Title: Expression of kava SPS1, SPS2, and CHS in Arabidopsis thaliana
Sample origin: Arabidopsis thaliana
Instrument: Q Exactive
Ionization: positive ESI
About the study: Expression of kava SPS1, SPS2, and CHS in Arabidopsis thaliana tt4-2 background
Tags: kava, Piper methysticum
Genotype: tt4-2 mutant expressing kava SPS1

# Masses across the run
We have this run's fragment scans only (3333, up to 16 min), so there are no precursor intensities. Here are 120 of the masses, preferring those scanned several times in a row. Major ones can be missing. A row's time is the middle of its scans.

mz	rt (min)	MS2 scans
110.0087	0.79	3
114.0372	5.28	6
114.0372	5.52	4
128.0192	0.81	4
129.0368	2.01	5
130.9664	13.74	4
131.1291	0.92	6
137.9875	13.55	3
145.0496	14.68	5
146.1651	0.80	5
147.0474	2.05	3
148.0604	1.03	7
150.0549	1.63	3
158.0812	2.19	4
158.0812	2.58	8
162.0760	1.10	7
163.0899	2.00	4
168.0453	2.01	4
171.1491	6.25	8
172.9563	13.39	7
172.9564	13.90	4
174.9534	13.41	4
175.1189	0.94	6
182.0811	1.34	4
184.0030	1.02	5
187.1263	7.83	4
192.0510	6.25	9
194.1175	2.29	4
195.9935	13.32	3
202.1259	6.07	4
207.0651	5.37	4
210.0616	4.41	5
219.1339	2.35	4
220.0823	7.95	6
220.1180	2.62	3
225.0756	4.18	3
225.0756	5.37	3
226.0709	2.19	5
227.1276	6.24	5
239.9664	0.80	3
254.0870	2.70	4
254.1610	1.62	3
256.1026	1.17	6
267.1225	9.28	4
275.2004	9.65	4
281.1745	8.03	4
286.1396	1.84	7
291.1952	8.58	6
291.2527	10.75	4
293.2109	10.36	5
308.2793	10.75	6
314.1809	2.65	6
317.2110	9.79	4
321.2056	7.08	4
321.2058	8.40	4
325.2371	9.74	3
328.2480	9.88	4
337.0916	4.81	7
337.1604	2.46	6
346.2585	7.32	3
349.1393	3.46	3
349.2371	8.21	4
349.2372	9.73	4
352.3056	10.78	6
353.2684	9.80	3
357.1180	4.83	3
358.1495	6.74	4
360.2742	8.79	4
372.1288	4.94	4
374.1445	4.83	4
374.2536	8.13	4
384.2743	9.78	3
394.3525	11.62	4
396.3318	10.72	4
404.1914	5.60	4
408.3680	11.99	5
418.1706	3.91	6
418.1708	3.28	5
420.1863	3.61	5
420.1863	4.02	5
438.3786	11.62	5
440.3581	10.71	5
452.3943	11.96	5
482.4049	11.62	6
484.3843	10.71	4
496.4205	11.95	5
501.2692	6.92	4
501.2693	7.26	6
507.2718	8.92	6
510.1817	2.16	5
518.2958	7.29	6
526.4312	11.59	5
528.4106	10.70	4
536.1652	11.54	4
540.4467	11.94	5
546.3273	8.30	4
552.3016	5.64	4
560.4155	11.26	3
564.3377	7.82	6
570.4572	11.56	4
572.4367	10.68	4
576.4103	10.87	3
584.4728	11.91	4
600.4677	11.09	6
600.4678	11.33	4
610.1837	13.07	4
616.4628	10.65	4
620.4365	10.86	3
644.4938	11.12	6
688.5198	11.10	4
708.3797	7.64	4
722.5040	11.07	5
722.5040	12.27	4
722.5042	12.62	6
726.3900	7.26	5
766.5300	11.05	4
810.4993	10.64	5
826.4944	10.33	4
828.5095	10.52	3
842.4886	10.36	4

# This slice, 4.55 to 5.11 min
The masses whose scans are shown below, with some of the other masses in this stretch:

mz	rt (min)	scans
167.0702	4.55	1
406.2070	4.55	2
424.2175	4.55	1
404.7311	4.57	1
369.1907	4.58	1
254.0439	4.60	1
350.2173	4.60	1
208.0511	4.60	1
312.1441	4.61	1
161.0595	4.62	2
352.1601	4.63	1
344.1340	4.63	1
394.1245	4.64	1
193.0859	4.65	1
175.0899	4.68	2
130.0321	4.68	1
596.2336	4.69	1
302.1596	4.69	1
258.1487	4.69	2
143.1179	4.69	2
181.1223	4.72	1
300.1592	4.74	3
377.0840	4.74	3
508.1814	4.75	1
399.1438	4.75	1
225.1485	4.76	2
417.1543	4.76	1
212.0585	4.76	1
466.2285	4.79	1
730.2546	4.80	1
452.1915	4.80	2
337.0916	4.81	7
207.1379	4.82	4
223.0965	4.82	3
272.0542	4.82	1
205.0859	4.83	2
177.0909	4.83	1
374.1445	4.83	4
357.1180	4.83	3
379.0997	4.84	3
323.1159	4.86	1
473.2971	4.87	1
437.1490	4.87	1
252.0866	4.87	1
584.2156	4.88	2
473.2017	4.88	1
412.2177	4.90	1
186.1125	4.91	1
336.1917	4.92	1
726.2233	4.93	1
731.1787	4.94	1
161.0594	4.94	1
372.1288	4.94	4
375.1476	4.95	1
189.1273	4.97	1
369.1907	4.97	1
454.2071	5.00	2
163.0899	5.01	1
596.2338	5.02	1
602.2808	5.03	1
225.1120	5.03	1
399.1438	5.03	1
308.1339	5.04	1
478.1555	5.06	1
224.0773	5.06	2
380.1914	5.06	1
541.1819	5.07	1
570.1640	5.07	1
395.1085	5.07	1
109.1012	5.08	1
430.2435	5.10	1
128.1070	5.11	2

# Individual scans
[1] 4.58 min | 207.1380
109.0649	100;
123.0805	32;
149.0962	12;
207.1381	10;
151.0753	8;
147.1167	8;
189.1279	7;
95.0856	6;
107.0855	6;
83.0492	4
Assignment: The ion is C13H19O2+. Confidence 1.00.

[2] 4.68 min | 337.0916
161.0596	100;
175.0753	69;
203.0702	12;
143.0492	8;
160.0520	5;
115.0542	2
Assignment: The ion is C16H17O8+. Confidence 0.99.

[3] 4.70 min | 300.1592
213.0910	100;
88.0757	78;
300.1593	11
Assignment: Ion C18H22NO3+, likely [M+H]+ of C18H21NO3; structure open. Confidence 0.99. Class: Benzene and substituted derivatives.

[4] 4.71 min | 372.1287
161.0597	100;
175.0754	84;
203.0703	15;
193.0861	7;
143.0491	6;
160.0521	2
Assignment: Ion C16H22NO9+, likely [M+NH4]+ of C16H18O9; structure open. Confidence 0.75.

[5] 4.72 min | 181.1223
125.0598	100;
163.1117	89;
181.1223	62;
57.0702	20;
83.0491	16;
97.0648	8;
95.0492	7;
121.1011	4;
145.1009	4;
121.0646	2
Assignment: Ion C11H17O2+, likely [M+H]+ of C11H16O2; structure open. Confidence 0.94.
Chance of each structure for C11H16O2 [M+H]+: 3-methyl-1-(7-oxabicyclo[2.2.1]heptan-2-yl)but-2-en-1-one, CC(C)=CC(=O)C1CC2CCC1O2 (10%) | 2,2-dimethyl-5,6,7,8-tetrahydro-3H-chromen-4-one, CC1(C)CC(=O)C2=C(CCCC2)O1 (6%) | CC(C)=CC(=O)CC1CCCC1=O (in silico) (3%) | something else (81%)

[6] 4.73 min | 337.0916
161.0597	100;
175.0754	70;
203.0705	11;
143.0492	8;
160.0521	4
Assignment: The ion is C16H17O8+. Confidence 0.99.

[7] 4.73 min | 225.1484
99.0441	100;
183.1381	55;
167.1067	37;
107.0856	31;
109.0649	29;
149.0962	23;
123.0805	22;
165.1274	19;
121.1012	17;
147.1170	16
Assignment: The ion is C13H21O3+. Confidence 1.00.

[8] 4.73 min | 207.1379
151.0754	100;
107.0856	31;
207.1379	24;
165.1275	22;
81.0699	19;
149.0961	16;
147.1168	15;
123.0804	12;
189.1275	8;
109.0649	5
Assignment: The ion is C13H19O2+. Confidence 1.00.

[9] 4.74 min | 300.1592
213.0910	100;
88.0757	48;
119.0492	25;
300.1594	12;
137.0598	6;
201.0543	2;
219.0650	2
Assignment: Ion C18H22NO3+, likely [M+H]+ of C18H21NO3; structure open. Confidence 0.99.

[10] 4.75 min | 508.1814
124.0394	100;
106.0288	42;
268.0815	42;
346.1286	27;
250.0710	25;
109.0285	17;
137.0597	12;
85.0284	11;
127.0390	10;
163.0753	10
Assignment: The ion is C24H30NO11+. Confidence 0.99.

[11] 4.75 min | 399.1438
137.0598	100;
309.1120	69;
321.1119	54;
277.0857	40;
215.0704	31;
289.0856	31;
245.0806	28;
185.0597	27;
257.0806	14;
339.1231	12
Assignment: Formula C22H22O7 ([M+H]+), rings plus double bonds: 12. No structure assigned.

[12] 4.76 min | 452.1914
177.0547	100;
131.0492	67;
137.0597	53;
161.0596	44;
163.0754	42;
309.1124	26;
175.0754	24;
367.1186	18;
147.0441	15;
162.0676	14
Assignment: Ion C22H30NO9+, likely [M+NH4]+ of C22H26O9; structure open. Confidence 0.99.

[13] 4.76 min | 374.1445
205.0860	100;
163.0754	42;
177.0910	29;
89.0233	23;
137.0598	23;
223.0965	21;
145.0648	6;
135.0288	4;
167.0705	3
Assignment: Ion C16H24NO9+, likely [M+NH4]+ of C16H20O9; structure open. Confidence 0.76.

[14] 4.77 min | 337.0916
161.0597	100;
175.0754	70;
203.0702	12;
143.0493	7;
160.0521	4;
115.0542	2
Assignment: The ion is C16H17O8+. Confidence 0.99.

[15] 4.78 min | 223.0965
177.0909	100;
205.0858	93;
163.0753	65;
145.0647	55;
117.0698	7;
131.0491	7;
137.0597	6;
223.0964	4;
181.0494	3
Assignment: The ion is C12H15O4+. Confidence 1.00.

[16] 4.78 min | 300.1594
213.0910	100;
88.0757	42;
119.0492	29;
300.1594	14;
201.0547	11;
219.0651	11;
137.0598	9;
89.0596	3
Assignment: Ion C18H22NO3+, likely [M+H]+ of C18H21NO3; structure open. Confidence 0.98.

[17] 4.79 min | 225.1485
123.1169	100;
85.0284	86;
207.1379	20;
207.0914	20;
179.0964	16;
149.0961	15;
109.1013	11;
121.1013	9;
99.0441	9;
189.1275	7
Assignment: The ion is C13H21O3+. Confidence 1.00.

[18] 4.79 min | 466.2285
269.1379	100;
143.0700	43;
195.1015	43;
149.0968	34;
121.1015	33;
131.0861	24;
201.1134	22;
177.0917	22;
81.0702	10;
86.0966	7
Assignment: Ion C20H36NO11+, likely [M+NH4]+ of C20H32O11; structure open. Confidence 0.94.

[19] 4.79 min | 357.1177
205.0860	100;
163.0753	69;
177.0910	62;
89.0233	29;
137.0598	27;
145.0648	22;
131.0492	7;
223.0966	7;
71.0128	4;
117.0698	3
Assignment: Comes out with scan 13, and together they fit one molecule, C16H20O9, as [M+NH4]+ there and [M+H]+ here. That would make the ion C16H21O9+.

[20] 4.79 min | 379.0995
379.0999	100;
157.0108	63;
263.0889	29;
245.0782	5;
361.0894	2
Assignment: Elutes with scan 13, and together they fit one molecule, C16H20O9, as [M+NH4]+ there and [M+Na]+ here. The ion is then C16H20NaO9+.

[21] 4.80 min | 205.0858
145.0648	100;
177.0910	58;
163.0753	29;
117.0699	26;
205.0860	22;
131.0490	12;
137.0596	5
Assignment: The ion is C12H13O3+. Confidence 1.00. Class: Phenols.

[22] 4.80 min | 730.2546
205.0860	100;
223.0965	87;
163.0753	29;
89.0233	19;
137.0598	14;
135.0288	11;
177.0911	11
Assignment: Appears at about the same time as scan 13, and together they fit one molecule, C16H20O9, as [M+NH4]+ there and [2M+NH4]+ here. So this ion is probably C32H44NO18+.

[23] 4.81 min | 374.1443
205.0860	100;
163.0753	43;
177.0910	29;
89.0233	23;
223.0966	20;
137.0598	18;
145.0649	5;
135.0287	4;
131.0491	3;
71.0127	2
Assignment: Ion C16H24NO9+, likely [M+NH4]+ of C16H20O9; structure open. Confidence 0.76.

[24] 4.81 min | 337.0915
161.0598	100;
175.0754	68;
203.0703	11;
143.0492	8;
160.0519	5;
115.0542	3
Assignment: The ion is C16H17O8+. Confidence 0.99.

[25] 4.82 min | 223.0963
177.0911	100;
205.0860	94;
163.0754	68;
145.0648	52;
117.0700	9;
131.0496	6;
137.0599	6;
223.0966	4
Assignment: The ion is C12H15O4+. Confidence 1.00.

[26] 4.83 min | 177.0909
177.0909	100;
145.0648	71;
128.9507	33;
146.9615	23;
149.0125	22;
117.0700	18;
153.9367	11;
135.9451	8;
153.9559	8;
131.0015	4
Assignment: Mass differences fit CH4O to 145.0648, C2H4O2 to 117.0700. The ion is C11H13O2+.

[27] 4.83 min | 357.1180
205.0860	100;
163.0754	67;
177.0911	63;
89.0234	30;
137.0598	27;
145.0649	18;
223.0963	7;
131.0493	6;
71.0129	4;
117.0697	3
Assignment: Elutes with scan 13, and the two masses fit one molecule, C16H20O9, as [M+NH4]+ there and [M+H]+ here. The ion is then C16H21O9+.

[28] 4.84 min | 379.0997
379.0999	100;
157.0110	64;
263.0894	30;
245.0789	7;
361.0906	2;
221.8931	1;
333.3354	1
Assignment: Appears at about the same time as scan 13, and together they fit one molecule, C16H20O9, as [M+NH4]+ there and [M+Na]+ here. That would make the ion C16H20NaO9+.

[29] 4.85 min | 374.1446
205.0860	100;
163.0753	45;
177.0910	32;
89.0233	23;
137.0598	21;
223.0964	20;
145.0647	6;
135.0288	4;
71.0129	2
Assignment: Ion C16H24NO9+, likely [M+NH4]+ of C16H20O9; structure open. Confidence 0.76.

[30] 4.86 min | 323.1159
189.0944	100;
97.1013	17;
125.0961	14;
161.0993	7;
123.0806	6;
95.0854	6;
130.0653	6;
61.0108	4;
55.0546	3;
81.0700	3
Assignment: Low-mass fragments fit 125.0961 C8H13O+, 123.0806 C8H11O+, 97.1013 C7H13+, 95.0854 C7H11+. Candidate ion formulas, none certain: C13H23O7S+, score 0.90. The first would be C13H22O7S as [M+H]+. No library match.

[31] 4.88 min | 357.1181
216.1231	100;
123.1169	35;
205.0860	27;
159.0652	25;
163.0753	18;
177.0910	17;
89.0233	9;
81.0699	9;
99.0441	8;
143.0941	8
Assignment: Comes out with scan 13, and together they fit one molecule, C16H20O9, as [M+NH4]+ there and [M+H]+ here. So this ion is probably C16H21O9+.

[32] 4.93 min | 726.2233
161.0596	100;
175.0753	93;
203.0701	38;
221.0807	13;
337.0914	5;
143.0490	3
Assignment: This mass peaks at the same time as that of scan 4, and together they fit one molecule, C16H18O9, as [M+NH4]+ there and [2M+NH4]+ here. Going by this scan only: Candidate ion formulas, none certain: C32H40NO18+, score 0.89. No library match.

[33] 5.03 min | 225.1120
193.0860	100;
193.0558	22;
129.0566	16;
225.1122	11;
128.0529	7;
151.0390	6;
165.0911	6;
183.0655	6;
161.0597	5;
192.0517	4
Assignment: Mass differences fit CH4O to 193.0860. Ion C12H17O4+, likely [M+H]+ of C12H16O4; structure open. Confidence 0.85.

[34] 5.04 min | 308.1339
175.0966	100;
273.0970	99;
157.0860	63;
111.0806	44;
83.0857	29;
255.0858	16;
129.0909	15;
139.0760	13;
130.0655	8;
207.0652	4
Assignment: Mass differences fit H2O + NH3 to 273.0970. Tentative composition C12H22NO8+. Confidence 0.79.

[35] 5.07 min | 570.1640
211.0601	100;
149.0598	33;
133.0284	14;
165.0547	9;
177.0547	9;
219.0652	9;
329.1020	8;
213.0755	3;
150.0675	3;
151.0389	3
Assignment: Candidate ion formulas, none certain: C25H32NO12S+, score 0.16. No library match.

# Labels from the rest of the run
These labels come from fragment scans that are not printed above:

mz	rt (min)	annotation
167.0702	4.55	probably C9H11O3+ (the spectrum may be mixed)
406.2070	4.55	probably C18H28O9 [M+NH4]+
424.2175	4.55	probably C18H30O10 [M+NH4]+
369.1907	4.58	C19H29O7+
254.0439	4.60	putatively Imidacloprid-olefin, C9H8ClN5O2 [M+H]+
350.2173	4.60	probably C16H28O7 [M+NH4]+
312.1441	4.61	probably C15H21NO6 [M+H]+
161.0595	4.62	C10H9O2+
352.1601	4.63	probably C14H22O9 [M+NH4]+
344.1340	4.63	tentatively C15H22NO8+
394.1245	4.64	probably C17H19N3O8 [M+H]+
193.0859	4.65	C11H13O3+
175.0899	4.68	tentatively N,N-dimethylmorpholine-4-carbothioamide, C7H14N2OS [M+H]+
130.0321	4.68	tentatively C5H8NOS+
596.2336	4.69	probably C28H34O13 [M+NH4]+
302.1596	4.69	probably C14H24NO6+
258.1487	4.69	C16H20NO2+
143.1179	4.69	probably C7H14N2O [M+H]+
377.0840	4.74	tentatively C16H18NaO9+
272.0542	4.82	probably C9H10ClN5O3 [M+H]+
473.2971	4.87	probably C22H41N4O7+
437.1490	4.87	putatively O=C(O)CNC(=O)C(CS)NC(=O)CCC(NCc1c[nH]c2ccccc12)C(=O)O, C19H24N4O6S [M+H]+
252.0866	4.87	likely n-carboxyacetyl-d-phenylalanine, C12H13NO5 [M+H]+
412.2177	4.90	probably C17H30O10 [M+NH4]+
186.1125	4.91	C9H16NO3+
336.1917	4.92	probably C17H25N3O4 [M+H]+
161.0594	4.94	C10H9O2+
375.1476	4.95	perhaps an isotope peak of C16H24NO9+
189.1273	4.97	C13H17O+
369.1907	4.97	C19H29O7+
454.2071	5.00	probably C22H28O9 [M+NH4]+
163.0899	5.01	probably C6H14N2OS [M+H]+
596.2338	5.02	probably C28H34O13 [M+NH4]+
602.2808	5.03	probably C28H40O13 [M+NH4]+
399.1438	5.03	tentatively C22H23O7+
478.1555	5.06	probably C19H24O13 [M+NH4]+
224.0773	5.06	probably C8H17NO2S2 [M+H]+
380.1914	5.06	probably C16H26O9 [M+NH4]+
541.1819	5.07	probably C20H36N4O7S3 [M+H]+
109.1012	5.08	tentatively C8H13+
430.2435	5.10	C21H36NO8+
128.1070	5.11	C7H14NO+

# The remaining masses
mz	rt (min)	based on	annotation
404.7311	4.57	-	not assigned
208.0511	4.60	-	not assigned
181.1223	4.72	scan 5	probably C11H16O2 [M+H]+
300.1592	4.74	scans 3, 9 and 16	probably C18H21NO3 [M+H]+
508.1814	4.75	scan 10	C24H30NO11+
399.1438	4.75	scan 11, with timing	probably [M+H-2H2O]+ of the molecule that gives 452.1915 (C22H26O9)
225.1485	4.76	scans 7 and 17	C13H21O3+
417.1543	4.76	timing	probably [M+H-H2O]+ of the molecule that gives 452.1915 (C22H26O9)
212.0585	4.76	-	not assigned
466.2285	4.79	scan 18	probably C20H32O11 [M+NH4]+
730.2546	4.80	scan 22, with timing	probably [2M+NH4]+ of the molecule that gives 357.1180 (C16H20O9)
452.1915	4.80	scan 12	probably C22H26O9 [M+NH4]+
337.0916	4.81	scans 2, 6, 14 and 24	C16H17O8+
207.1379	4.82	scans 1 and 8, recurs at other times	C13H19O2+ (perhaps background, or a peak's tail)
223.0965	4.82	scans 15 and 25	C12H15O4+
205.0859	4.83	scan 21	C12H13O3+
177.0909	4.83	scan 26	probably C11H13O2+
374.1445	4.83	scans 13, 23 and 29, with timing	probably [M+NH4]+ of the molecule that gives 357.1180 (C16H20O9)
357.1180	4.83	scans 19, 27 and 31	probably C16H20O9 [M+H]+
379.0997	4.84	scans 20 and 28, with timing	probably [M+Na]+ of the molecule that gives 357.1180 (C16H20O9)
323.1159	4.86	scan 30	not assigned
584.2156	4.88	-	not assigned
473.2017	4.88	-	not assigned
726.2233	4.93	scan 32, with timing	probably [2M+NH4]+ of the molecule that gives 372.1288 (C16H18O9)
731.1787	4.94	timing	probably [2M+Na]+ of the molecule that gives 372.1288 (C16H18O9)
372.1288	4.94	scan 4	probably C16H18O9 [M+NH4]+
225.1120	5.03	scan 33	probably C12H16O4 [M+H]+
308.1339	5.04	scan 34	tentatively C12H22NO8+
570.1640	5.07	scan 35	not assigned
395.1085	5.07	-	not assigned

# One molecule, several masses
- At 4.80 min, 3 masses probably come from one molecule, C22H26O9: 452.1915 [M+NH4]+, 417.1543 [M+H-H2O]+ and 399.1438 [M+H-2H2O]+.
- At 4.83 min, 4 masses probably come from one molecule, C16H20O9: 357.1180 [M+H]+, 379.0997 [M+Na]+, 374.1445 [M+NH4]+ and 730.2546 [2M+NH4]+.
- At 4.94 min, 3 masses probably come from one molecule, C16H18O9: 372.1288 [M+NH4]+, 731.1787 [2M+Na]+ and 726.2233 [2M+NH4]+.